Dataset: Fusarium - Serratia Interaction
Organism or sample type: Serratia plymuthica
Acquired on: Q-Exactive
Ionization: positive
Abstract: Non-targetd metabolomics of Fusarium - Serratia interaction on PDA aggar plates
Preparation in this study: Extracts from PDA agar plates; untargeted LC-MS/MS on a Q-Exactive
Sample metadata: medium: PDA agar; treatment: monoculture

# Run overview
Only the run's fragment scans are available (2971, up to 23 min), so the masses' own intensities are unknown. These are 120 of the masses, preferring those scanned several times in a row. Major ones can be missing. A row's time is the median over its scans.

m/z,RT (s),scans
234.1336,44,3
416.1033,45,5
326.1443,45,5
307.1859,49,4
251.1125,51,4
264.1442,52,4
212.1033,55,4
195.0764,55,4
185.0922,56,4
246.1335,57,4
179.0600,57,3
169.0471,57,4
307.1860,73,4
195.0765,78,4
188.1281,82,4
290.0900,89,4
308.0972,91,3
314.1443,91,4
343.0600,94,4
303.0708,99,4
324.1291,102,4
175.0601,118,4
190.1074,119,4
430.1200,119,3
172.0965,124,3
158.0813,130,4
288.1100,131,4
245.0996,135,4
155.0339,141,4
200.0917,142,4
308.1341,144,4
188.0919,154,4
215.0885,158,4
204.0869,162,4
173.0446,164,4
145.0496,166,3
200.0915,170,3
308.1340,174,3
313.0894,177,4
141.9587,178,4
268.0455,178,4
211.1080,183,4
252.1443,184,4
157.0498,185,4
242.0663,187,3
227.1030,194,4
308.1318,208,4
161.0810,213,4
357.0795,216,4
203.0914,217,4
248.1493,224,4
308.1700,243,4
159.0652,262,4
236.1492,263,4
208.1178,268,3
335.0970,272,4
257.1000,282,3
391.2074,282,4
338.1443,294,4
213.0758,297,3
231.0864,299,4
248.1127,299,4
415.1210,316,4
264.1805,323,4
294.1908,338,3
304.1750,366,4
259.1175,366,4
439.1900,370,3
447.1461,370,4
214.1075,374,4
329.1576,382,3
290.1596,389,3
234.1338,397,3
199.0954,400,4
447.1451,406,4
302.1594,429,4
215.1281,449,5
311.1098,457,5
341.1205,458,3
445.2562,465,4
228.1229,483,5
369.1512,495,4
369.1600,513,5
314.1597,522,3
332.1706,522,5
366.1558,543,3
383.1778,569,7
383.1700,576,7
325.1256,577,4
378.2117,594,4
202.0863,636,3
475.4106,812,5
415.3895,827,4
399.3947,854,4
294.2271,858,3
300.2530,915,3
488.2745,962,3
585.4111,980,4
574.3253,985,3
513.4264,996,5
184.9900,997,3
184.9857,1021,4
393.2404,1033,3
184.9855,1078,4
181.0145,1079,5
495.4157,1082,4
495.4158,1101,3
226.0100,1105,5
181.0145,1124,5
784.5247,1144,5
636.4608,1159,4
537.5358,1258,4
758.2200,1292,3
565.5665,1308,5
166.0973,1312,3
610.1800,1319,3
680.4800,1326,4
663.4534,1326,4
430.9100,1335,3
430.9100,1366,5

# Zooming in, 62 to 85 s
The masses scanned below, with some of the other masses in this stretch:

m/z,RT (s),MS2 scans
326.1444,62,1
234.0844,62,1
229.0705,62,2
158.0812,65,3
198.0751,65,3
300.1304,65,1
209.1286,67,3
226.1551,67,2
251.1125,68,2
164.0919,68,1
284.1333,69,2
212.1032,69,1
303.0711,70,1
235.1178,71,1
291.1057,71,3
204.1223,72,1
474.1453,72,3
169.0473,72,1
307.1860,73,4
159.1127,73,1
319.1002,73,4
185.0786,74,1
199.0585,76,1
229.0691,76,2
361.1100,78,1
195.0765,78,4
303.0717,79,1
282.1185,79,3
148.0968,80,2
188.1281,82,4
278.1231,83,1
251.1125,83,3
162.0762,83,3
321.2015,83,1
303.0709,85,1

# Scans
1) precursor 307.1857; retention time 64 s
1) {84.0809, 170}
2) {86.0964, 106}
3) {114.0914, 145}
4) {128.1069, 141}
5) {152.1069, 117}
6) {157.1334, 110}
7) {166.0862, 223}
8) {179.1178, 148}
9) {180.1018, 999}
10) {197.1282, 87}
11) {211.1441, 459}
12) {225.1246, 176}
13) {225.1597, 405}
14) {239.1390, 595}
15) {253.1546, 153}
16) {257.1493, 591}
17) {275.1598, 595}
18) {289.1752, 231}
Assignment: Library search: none. Formula candidates: C13H27N2O6+, score 0.89. Top candidate: [M+H]+ of C13H26N2O6. Assuming C13H27N2O6+: assigned product ions: 289.1752 C13H25N2O5+, 275.1598 C12H23N2O5+, 257.1493 C12H21N2O4+, 253.1546 C13H21N2O3+, 239.1390 C12H19N2O3+, 225.1597 C12H21N2O2+, 225.1246 C11H17N2O3+, 211.1441 C11H19N2O2+, 197.1282 C10H17N2O2+, 180.1018 C10H14NO2+, 179.1178 C10H15N2O+, 166.0862 C9H12NO2+, 157.1334 C8H17N2O+, 152.1069 C9H14NO+, 128.1069 C7H14NO+, 114.0914 C6H12NO+, 86.0964 C5H12N+, 84.0809 C5H10N+. Precursor loses H2O to 289.1752, CH4O to 275.1598, 3 H2O to 253.1546.

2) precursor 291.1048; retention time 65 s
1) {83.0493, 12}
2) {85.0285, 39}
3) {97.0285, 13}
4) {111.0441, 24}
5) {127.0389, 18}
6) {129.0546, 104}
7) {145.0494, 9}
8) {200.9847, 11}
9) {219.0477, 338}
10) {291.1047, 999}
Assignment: Best ion formula, uncertain: C10H20NaO8+. (p = 0.53).
Fragment ions:
- 291.1047 = C10H20NaO8+ precursor
- 219.0477 = C6H12NaO7+
- 129.0546 = C6H9O3+
- 127.0389 = C6H7O3+
- 111.0441 = C6H7O2+
- 85.0285 = C4H5O2+

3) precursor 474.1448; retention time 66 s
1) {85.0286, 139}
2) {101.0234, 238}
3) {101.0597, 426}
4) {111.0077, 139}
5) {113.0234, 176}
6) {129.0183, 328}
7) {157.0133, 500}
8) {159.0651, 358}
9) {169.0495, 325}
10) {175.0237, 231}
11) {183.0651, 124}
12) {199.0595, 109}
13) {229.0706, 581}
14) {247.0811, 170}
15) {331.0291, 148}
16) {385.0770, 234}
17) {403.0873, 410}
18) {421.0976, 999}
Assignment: Likely formula C16H24O15 ([M+NH4]+, ion C16H28NO15+). (p = 0.86).
Fragment ions:
- 421.0976 = C16H21O13+
- 403.0873 = C16H19O12+
- 385.0770 = C16H17O11+
- 247.0811 = C10H15O7+
- 229.0706 = C10H13O6+
- 199.0595 = C9H11O5+
- 183.0651 = C9H11O4+
- 175.0237 = C6H7O6+
- 169.0495 = C8H9O4+
- 159.0651 = C7H11O4+
- 157.0133 = C6H5O5+
- 129.0183 = C5H5O4+
- 113.0234 = C5H5O3+
- 111.0077 = C5H3O3+
- 101.0597 = C5H9O2+
- 101.0234 = C4H5O3+
- 85.0286 = C4H5O2+

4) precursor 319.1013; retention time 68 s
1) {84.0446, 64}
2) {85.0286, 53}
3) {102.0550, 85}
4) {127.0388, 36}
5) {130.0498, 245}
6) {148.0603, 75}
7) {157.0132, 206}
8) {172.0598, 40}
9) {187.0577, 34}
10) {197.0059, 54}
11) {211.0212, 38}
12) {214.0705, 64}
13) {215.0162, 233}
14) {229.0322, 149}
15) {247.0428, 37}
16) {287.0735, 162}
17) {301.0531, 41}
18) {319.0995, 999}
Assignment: Likely formula C11H20O9 ([M+Na]+, ion C11H20NaO9+). This scan alone may not settle the call. (p = 0.86).
Fragment ions:
- 319.0995 = C11H20NaO9+ precursor
- 287.0735 = C10H16NaO8+
- 247.0428 = C7H12NaO8+
- 229.0322 = C7H10NaO7+
- 215.0162 = C6H8NaO7+
- 187.0577 = C6H12NaO5+
- 157.0132 = C6H5O5+
- 127.0388 = C6H7O3+
- 85.0286 = C4H5O2+

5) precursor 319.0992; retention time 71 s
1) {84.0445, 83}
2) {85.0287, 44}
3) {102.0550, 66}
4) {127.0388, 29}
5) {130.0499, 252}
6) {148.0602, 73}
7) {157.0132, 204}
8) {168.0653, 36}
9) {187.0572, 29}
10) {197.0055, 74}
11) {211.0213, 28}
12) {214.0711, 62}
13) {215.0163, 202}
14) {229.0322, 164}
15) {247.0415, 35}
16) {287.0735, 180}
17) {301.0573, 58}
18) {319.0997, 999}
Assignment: Likely formula C11H20O9 ([M+Na]+, ion C11H20NaO9+). This scan alone may not settle the call. (p = 0.86).
Fragment ions:
- 319.0997 = C11H20NaO9+ precursor
- 287.0735 = C10H16NaO8+
- 247.0415 = C7H12NaO8+
- 229.0322 = C7H10NaO7+
- 215.0163 = C6H8NaO7+
- 187.0572 = C6H12NaO5+
- 157.0132 = C6H5O5+
- 127.0388 = C6H7O3+
- 85.0287 = C4H5O2+

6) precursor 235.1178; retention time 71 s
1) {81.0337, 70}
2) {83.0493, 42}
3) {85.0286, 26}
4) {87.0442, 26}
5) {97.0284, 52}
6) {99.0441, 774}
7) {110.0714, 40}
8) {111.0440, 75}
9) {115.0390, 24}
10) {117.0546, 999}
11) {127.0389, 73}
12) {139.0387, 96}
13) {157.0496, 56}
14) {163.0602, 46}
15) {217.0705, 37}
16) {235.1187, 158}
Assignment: Best ion formula, uncertain: C10H19O6+. (p = 0.81).
Fragment ions:
- 235.1187 = C10H19O6+ precursor
- 163.0602 = C6H11O5+
- 157.0496 = C7H9O4+
- 139.0387 = C7H7O3+
- 127.0389 = C6H7O3+
- 117.0546 = C5H9O3+
- 111.0440 = C6H7O2+
- 99.0441 = C5H7O2+
- 97.0284 = C5H5O2+
- 83.0493 = C5H7O+
- 81.0337 = C5H5O+

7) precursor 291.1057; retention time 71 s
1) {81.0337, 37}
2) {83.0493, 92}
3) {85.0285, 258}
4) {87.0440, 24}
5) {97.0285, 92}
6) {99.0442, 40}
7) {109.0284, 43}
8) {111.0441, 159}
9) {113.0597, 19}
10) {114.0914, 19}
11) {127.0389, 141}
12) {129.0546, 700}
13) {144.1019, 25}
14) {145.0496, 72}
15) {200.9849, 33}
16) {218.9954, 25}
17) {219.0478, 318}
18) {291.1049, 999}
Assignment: Best ion formula, uncertain: C10H20NaO8+. (p = 0.53).
Fragment ions:
- 291.1049 = C10H20NaO8+ precursor
- 219.0478 = C6H12NaO7+
- 145.0496 = C6H9O4+
- 129.0546 = C6H9O3+
- 127.0389 = C6H7O3+
- 111.0441 = C6H7O2+
- 109.0284 = C6H5O2+
- 99.0442 = C5H7O2+
- 97.0285 = C5H5O2+
- 85.0285 = C4H5O2+
- 83.0493 = C5H7O+
- 81.0337 = C5H5O+

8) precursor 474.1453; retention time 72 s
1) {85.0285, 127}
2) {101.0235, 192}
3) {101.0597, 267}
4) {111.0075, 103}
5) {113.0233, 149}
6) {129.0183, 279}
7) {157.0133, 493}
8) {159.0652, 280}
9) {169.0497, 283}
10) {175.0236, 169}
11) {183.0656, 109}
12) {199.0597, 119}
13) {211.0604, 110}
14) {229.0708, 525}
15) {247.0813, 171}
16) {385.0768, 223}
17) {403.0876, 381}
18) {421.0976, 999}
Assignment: Likely formula C16H24O15 ([M+NH4]+, ion C16H28NO15+). (p = 0.86).
Fragment ions:
- 421.0976 = C16H21O13+
- 403.0876 = C16H19O12+
- 385.0768 = C16H17O11+
- 247.0813 = C10H15O7+
- 229.0708 = C10H13O6+
- 211.0604 = C10H11O5+
- 199.0597 = C9H11O5+
- 183.0656 = C9H11O4+
- 175.0236 = C6H7O6+
- 169.0497 = C8H9O4+
- 159.0652 = C7H11O4+
- 157.0133 = C6H5O5+
- 129.0183 = C5H5O4+
- 113.0233 = C5H5O3+
- 111.0075 = C5H3O3+
- 101.0597 = C5H9O2+
- 101.0235 = C4H5O3+
- 85.0285 = C4H5O2+

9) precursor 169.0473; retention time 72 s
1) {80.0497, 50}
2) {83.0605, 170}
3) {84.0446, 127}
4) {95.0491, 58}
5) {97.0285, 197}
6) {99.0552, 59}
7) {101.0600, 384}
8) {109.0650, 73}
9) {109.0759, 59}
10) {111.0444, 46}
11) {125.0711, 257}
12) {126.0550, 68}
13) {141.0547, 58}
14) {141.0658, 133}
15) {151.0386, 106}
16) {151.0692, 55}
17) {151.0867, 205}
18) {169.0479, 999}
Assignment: Likely formula C6H10O4 ([M+Na]+, ion C6H10NaO4+).

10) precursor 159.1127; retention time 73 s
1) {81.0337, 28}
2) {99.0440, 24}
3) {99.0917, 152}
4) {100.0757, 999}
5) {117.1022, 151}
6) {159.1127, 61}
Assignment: Likely N-(3-acetamidopropyl)acetamide, CC(=O)NCCCNC(C)=O (C7H14N2O2, [M+H]+). (p = 0.72).
Ranked candidates for C7H14N2O2 [M+H]+:
- N-(3-acetamidopropyl)acetamide, CC(=O)NCCCNC(C)=O, p=72%
- other, p=28%
Fragment ions:
- 159.1127 = C7H15N2O2+ precursor
- 117.1022 = C5H13N2O+
- 100.0757 = C5H10NO+ (*CCCNC(C)=O)
- 99.0917 = C5H11N2+

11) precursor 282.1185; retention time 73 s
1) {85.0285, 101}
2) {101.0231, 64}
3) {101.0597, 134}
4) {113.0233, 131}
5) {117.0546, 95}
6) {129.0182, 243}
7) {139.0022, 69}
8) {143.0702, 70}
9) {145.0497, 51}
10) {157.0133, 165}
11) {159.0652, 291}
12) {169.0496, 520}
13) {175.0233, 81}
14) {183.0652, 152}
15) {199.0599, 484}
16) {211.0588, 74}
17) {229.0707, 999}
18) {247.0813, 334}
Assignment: Best ion formula, uncertain: C10H20NO8+. Another ion of the same compound would help confirm this. (p = 0.63).
Fragment ions:
- 247.0813 = C10H15O7+
- 229.0707 = C10H13O6+
- 199.0599 = C9H11O5+
- 183.0652 = C9H11O4+
- 169.0496 = C8H9O4+
- 159.0652 = C7H11O4+
- 145.0497 = C6H9O4+
- 143.0702 = C7H11O3+
- 129.0182 = C5H5O4+
- 117.0546 = C5H9O3+
- 113.0233 = C5H5O3+
- 101.0597 = C5H9O2+
- 101.0231 = C4H5O3+
- 85.0285 = C4H5O2+

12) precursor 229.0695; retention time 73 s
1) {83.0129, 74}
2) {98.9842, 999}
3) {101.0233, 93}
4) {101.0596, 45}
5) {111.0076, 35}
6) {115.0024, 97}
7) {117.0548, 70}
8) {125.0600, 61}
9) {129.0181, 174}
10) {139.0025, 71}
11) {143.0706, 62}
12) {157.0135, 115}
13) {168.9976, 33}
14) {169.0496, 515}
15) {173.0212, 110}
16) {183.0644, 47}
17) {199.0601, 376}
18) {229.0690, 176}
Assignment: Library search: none. Formula: undetermined. Precursor loses CH2O to 199.0601, C2H4O2 to 169.0496. Fragments with one fitting formula: 143.0706 C7H11O3+, 125.0600 C7H9O2+, 117.0548 C5H9O3+, 115.0024 C4H3O4+, 101.0233 C4H5O3+, 83.0129 C4H3O2+.

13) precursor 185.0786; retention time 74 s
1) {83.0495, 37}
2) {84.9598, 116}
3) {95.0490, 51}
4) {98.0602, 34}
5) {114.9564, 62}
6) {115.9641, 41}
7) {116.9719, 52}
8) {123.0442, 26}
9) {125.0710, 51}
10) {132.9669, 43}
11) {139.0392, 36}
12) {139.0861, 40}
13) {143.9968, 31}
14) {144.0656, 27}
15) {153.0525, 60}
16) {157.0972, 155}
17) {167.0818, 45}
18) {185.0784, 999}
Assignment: Reads as inorganic or metal-containing ion. This scan alone may not settle the call. (p = 0.78)

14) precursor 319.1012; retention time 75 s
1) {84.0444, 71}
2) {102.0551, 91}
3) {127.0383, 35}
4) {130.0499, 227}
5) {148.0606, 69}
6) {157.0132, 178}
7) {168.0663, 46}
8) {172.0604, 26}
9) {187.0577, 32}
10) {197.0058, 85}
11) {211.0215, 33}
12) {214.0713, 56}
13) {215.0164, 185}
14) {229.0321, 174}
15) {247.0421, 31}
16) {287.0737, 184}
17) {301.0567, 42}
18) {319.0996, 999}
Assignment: Likely formula C11H20O9 ([M+Na]+, ion C11H20NaO9+). This scan alone may not settle the call. (p = 0.83).
Fragment ions:
- 319.0996 = C11H20NaO9+ precursor
- 287.0737 = C10H16NaO8+
- 247.0421 = C7H12NaO8+
- 229.0321 = C7H10NaO7+
- 215.0164 = C6H8NaO7+
- 187.0577 = C6H12NaO5+
- 157.0132 = C6H5O5+
- 127.0383 = C6H7O3+

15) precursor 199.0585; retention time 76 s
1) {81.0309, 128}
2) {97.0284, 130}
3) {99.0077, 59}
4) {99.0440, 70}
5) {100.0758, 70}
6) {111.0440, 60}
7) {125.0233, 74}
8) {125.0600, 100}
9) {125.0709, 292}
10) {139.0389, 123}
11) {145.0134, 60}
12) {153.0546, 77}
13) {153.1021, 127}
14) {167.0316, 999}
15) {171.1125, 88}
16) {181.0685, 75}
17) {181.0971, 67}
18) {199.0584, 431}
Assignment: Best ion formula, uncertain: C7H12NaO5+. (p = 0.53).
Fragment ions:
- 199.0584 = C7H12NaO5+ precursor
- 167.0316 = C6H8NaO4+
- 139.0389 = C7H7O3+
- 125.0600 = C7H9O2+
- 125.0233 = C6H5O3+
- 111.0440 = C6H7O2+
- 99.0440 = C5H7O2+
- 99.0077 = C4H3O3+
- 97.0284 = C5H5O2+
- 81.0309 = C3H6NaO+

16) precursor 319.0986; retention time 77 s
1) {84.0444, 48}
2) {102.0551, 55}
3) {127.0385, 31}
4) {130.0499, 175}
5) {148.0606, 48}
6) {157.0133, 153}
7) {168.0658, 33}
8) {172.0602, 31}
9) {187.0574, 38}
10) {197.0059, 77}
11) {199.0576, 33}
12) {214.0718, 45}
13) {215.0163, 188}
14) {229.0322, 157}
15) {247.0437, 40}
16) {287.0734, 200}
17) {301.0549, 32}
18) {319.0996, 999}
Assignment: Likely formula C11H20O9 ([M+Na]+, ion C11H20NaO9+). This scan alone may not settle the call. (p = 0.72).
Fragment ions:
- 319.0996 = C11H20NaO9+ precursor
- 287.0734 = C10H16NaO8+
- 229.0322 = C7H10NaO7+
- 215.0163 = C6H8NaO7+
- 199.0576 = C7H12NaO5+
- 187.0574 = C6H12NaO5+
- 157.0133 = C6H5O5+
- 127.0385 = C6H7O3+

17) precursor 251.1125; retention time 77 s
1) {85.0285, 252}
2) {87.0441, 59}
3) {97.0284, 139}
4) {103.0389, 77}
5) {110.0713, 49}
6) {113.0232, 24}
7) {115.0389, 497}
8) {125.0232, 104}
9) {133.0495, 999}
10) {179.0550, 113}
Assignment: Likely formula C10H18O7 ([M+H]+, ion C10H19O7+). (p = 0.88).
Fragment ions:
- 179.0550 = C6H11O6+
- 133.0495 = C5H9O4+
- 125.0232 = C6H5O3+
- 115.0389 = C5H7O3+
- 103.0389 = C4H7O3+
- 97.0284 = C5H5O2+
- 87.0441 = C4H7O2+
- 85.0285 = C4H5O2+

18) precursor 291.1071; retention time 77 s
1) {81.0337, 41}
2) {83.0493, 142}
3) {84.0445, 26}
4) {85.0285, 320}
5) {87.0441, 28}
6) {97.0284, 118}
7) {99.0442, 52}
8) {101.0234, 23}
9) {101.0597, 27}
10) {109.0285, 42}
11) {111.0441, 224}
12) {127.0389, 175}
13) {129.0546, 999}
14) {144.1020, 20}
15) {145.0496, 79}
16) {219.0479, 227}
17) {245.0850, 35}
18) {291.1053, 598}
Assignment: Best ion formula, uncertain: C10H20NaO8+. (p = 0.53).
Fragment ions:
- 291.1053 = C10H20NaO8+ precursor
- 219.0479 = C6H12NaO7+
- 145.0496 = C6H9O4+
- 129.0546 = C6H9O3+
- 127.0389 = C6H7O3+
- 111.0441 = C6H7O2+
- 109.0285 = C6H5O2+
- 99.0442 = C5H7O2+
- 97.0284 = C5H5O2+
- 85.0285 = C4H5O2+
- 83.0493 = C5H7O+
- 81.0337 = C5H5O+

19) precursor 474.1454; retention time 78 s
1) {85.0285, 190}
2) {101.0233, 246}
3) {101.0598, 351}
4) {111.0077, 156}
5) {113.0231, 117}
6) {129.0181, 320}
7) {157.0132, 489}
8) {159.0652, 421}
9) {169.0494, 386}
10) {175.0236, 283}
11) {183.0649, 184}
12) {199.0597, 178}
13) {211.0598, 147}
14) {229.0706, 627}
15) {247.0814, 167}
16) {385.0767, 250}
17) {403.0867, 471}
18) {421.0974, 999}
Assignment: Likely formula C16H24O15 ([M+NH4]+, ion C16H28NO15+). (p = 0.86).
Fragment ions:
- 421.0974 = C16H21O13+
- 403.0867 = C16H19O12+
- 385.0767 = C16H17O11+
- 247.0814 = C10H15O7+
- 229.0706 = C10H13O6+
- 211.0598 = C10H11O5+
- 199.0597 = C9H11O5+
- 183.0649 = C9H11O4+
- 175.0236 = C6H7O6+
- 169.0494 = C8H9O4+
- 159.0652 = C7H11O4+
- 157.0132 = C6H5O5+
- 129.0181 = C5H5O4+
- 113.0231 = C5H5O3+
- 111.0077 = C5H3O3+
- 101.0598 = C5H9O2+
- 101.0233 = C4H5O3+
- 85.0285 = C4H5O2+

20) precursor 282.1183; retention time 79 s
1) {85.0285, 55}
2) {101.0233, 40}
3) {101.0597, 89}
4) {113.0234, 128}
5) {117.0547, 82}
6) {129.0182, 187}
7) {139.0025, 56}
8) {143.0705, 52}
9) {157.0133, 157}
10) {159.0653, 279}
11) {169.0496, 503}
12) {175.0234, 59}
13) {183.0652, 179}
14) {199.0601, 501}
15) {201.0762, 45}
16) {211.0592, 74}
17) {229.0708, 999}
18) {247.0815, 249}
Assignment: Best ion formula, uncertain: C10H20NO8+. Another ion of the same compound would help confirm this. (p = 0.75).
Fragment ions:
- 247.0815 = C10H15O7+
- 229.0708 = C10H13O6+
- 211.0592 = C10H11O5+
- 201.0762 = C9H13O5+
- 199.0601 = C9H11O5+
- 183.0652 = C9H11O4+
- 169.0496 = C8H9O4+
- 159.0653 = C7H11O4+
- 143.0705 = C7H11O3+
- 129.0182 = C5H5O4+
- 117.0547 = C5H9O3+
- 113.0234 = C5H5O3+
- 101.0597 = C5H9O2+
- 101.0233 = C4H5O3+
- 85.0285 = C4H5O2+

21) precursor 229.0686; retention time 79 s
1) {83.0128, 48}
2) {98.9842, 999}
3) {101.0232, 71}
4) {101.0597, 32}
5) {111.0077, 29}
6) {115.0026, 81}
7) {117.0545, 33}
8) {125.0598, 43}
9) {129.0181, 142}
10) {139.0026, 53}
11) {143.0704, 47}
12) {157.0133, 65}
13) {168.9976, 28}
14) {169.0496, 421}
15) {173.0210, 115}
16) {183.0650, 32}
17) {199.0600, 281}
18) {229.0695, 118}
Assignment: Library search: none. Formula candidates: C8H14NaO6+, score 0.19. Fragments with one fitting formula: 101.0232 C4H5O3+.

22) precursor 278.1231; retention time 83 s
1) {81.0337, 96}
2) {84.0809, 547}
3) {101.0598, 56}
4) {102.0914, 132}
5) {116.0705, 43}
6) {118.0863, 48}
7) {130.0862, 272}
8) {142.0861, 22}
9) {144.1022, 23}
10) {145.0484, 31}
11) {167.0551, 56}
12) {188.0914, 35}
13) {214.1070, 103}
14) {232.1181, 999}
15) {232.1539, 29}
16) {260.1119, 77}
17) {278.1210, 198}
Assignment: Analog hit: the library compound | CC(C)C(NC(C)C(O)O)C(=O)O | [M+H]+ | delta +86.0004 | +C3H2O3. So [M+H]+ of C11H19NO7. The scaffold is a hypothesis.
Fragment ions:
- 278.1210 = C11H20NO7+ precursor
- 260.1119 = C11H18NO6+
- 232.1181 = C10H18NO5+
- 214.1070 = C10H16NO4+
- 188.0914 = C8H14NO4+
- 130.0862 = C6H12NO2+
- 102.0914 = C5H12NO+
- 84.0809 = C5H10N+

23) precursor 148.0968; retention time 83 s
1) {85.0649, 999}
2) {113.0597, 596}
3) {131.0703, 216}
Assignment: The ion is C6H14NO3+. (p = 1.00).
Fragment ions:
- 131.0703 = C6H11O3+
- 113.0597 = C6H9O2+
- 85.0649 = C5H9O+

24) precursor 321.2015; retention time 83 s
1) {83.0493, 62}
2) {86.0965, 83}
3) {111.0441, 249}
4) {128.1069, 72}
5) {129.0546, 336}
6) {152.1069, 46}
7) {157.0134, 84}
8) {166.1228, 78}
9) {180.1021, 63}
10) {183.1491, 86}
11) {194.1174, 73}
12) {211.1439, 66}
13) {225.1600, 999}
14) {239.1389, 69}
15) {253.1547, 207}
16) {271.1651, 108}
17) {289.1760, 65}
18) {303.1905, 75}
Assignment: Likely formula C14H28N2O6 ([M+H]+, ion C14H29N2O6+). (p = 0.92). Class: Organooxygen compounds.
Fragment ions:
- 303.1905 = C14H27N2O5+
- 289.1760 = C13H25N2O5+
- 271.1651 = C13H23N2O4+
- 253.1547 = C13H21N2O3+
- 239.1389 = C12H19N2O3+
- 225.1600 = C12H21N2O2+
- 211.1439 = C11H19N2O2+
- 194.1174 = C11H16NO2+
- 183.1491 = C10H19N2O+
- 166.1228 = C10H16NO+
- 157.0134 = C6H5O5+
- 152.1069 = C9H14NO+
- 129.0546 = C6H9O3+
- 128.1069 = C7H14NO+
- 111.0441 = C6H7O2+
- 86.0965 = C5H12N+
- 83.0493 = C5H7O+

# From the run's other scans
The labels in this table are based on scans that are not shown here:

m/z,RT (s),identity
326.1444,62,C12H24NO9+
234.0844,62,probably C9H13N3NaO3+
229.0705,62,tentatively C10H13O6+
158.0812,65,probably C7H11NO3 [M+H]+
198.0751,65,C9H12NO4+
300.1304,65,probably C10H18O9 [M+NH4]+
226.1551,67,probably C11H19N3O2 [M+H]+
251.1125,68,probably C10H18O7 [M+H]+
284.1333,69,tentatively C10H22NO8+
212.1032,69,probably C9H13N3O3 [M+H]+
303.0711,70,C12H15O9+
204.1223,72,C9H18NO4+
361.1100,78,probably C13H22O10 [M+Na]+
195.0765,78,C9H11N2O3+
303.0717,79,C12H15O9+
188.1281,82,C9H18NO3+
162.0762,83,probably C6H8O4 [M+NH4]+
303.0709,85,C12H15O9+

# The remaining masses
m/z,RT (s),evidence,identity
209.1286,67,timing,probably [M+H-NH3]+ of the molecule that gives 226.1551 (C11H19N3O2)
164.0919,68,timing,probably [M+NH4]+ of the molecule that gives 169.0473 (C6H10O4)
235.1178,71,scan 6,tentatively C10H19O6+
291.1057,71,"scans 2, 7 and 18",tentatively C10H20NaO8+
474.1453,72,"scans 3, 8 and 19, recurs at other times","probably C16H24O15 [M+NH4]+ (perhaps background, or a peak's tail)"
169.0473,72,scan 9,probably C6H10O4 [M+Na]+
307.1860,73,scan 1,unassigned
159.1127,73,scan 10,"likely N-(3-acetamidopropyl)acetamide, C7H14N2O2 [M+H]+"
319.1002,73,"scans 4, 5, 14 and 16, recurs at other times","probably C11H20O9 [M+Na]+ (perhaps background, or a peak's tail)"
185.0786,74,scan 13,probably an inorganic or metal-containing ion
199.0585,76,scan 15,tentatively C7H12NaO5+
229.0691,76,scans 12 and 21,unassigned
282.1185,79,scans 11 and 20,tentatively C10H20NO8+
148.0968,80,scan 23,C6H14NO3+
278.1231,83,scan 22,probably C11H19NO7 [M+H]+
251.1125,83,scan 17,probably C10H18O7 [M+H]+
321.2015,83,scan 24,probably C14H28N2O6 [M+H]+

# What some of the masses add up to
- At 67 s, 2 masses probably come from one molecule, C11H19N3O2: 226.1551 [M+H]+ and 209.1286 [M+H-NH3]+.
- At 72 s, 2 masses probably come from one molecule, C6H10O4: 169.0473 [M+Na]+ and 164.0919 [M+NH4]+.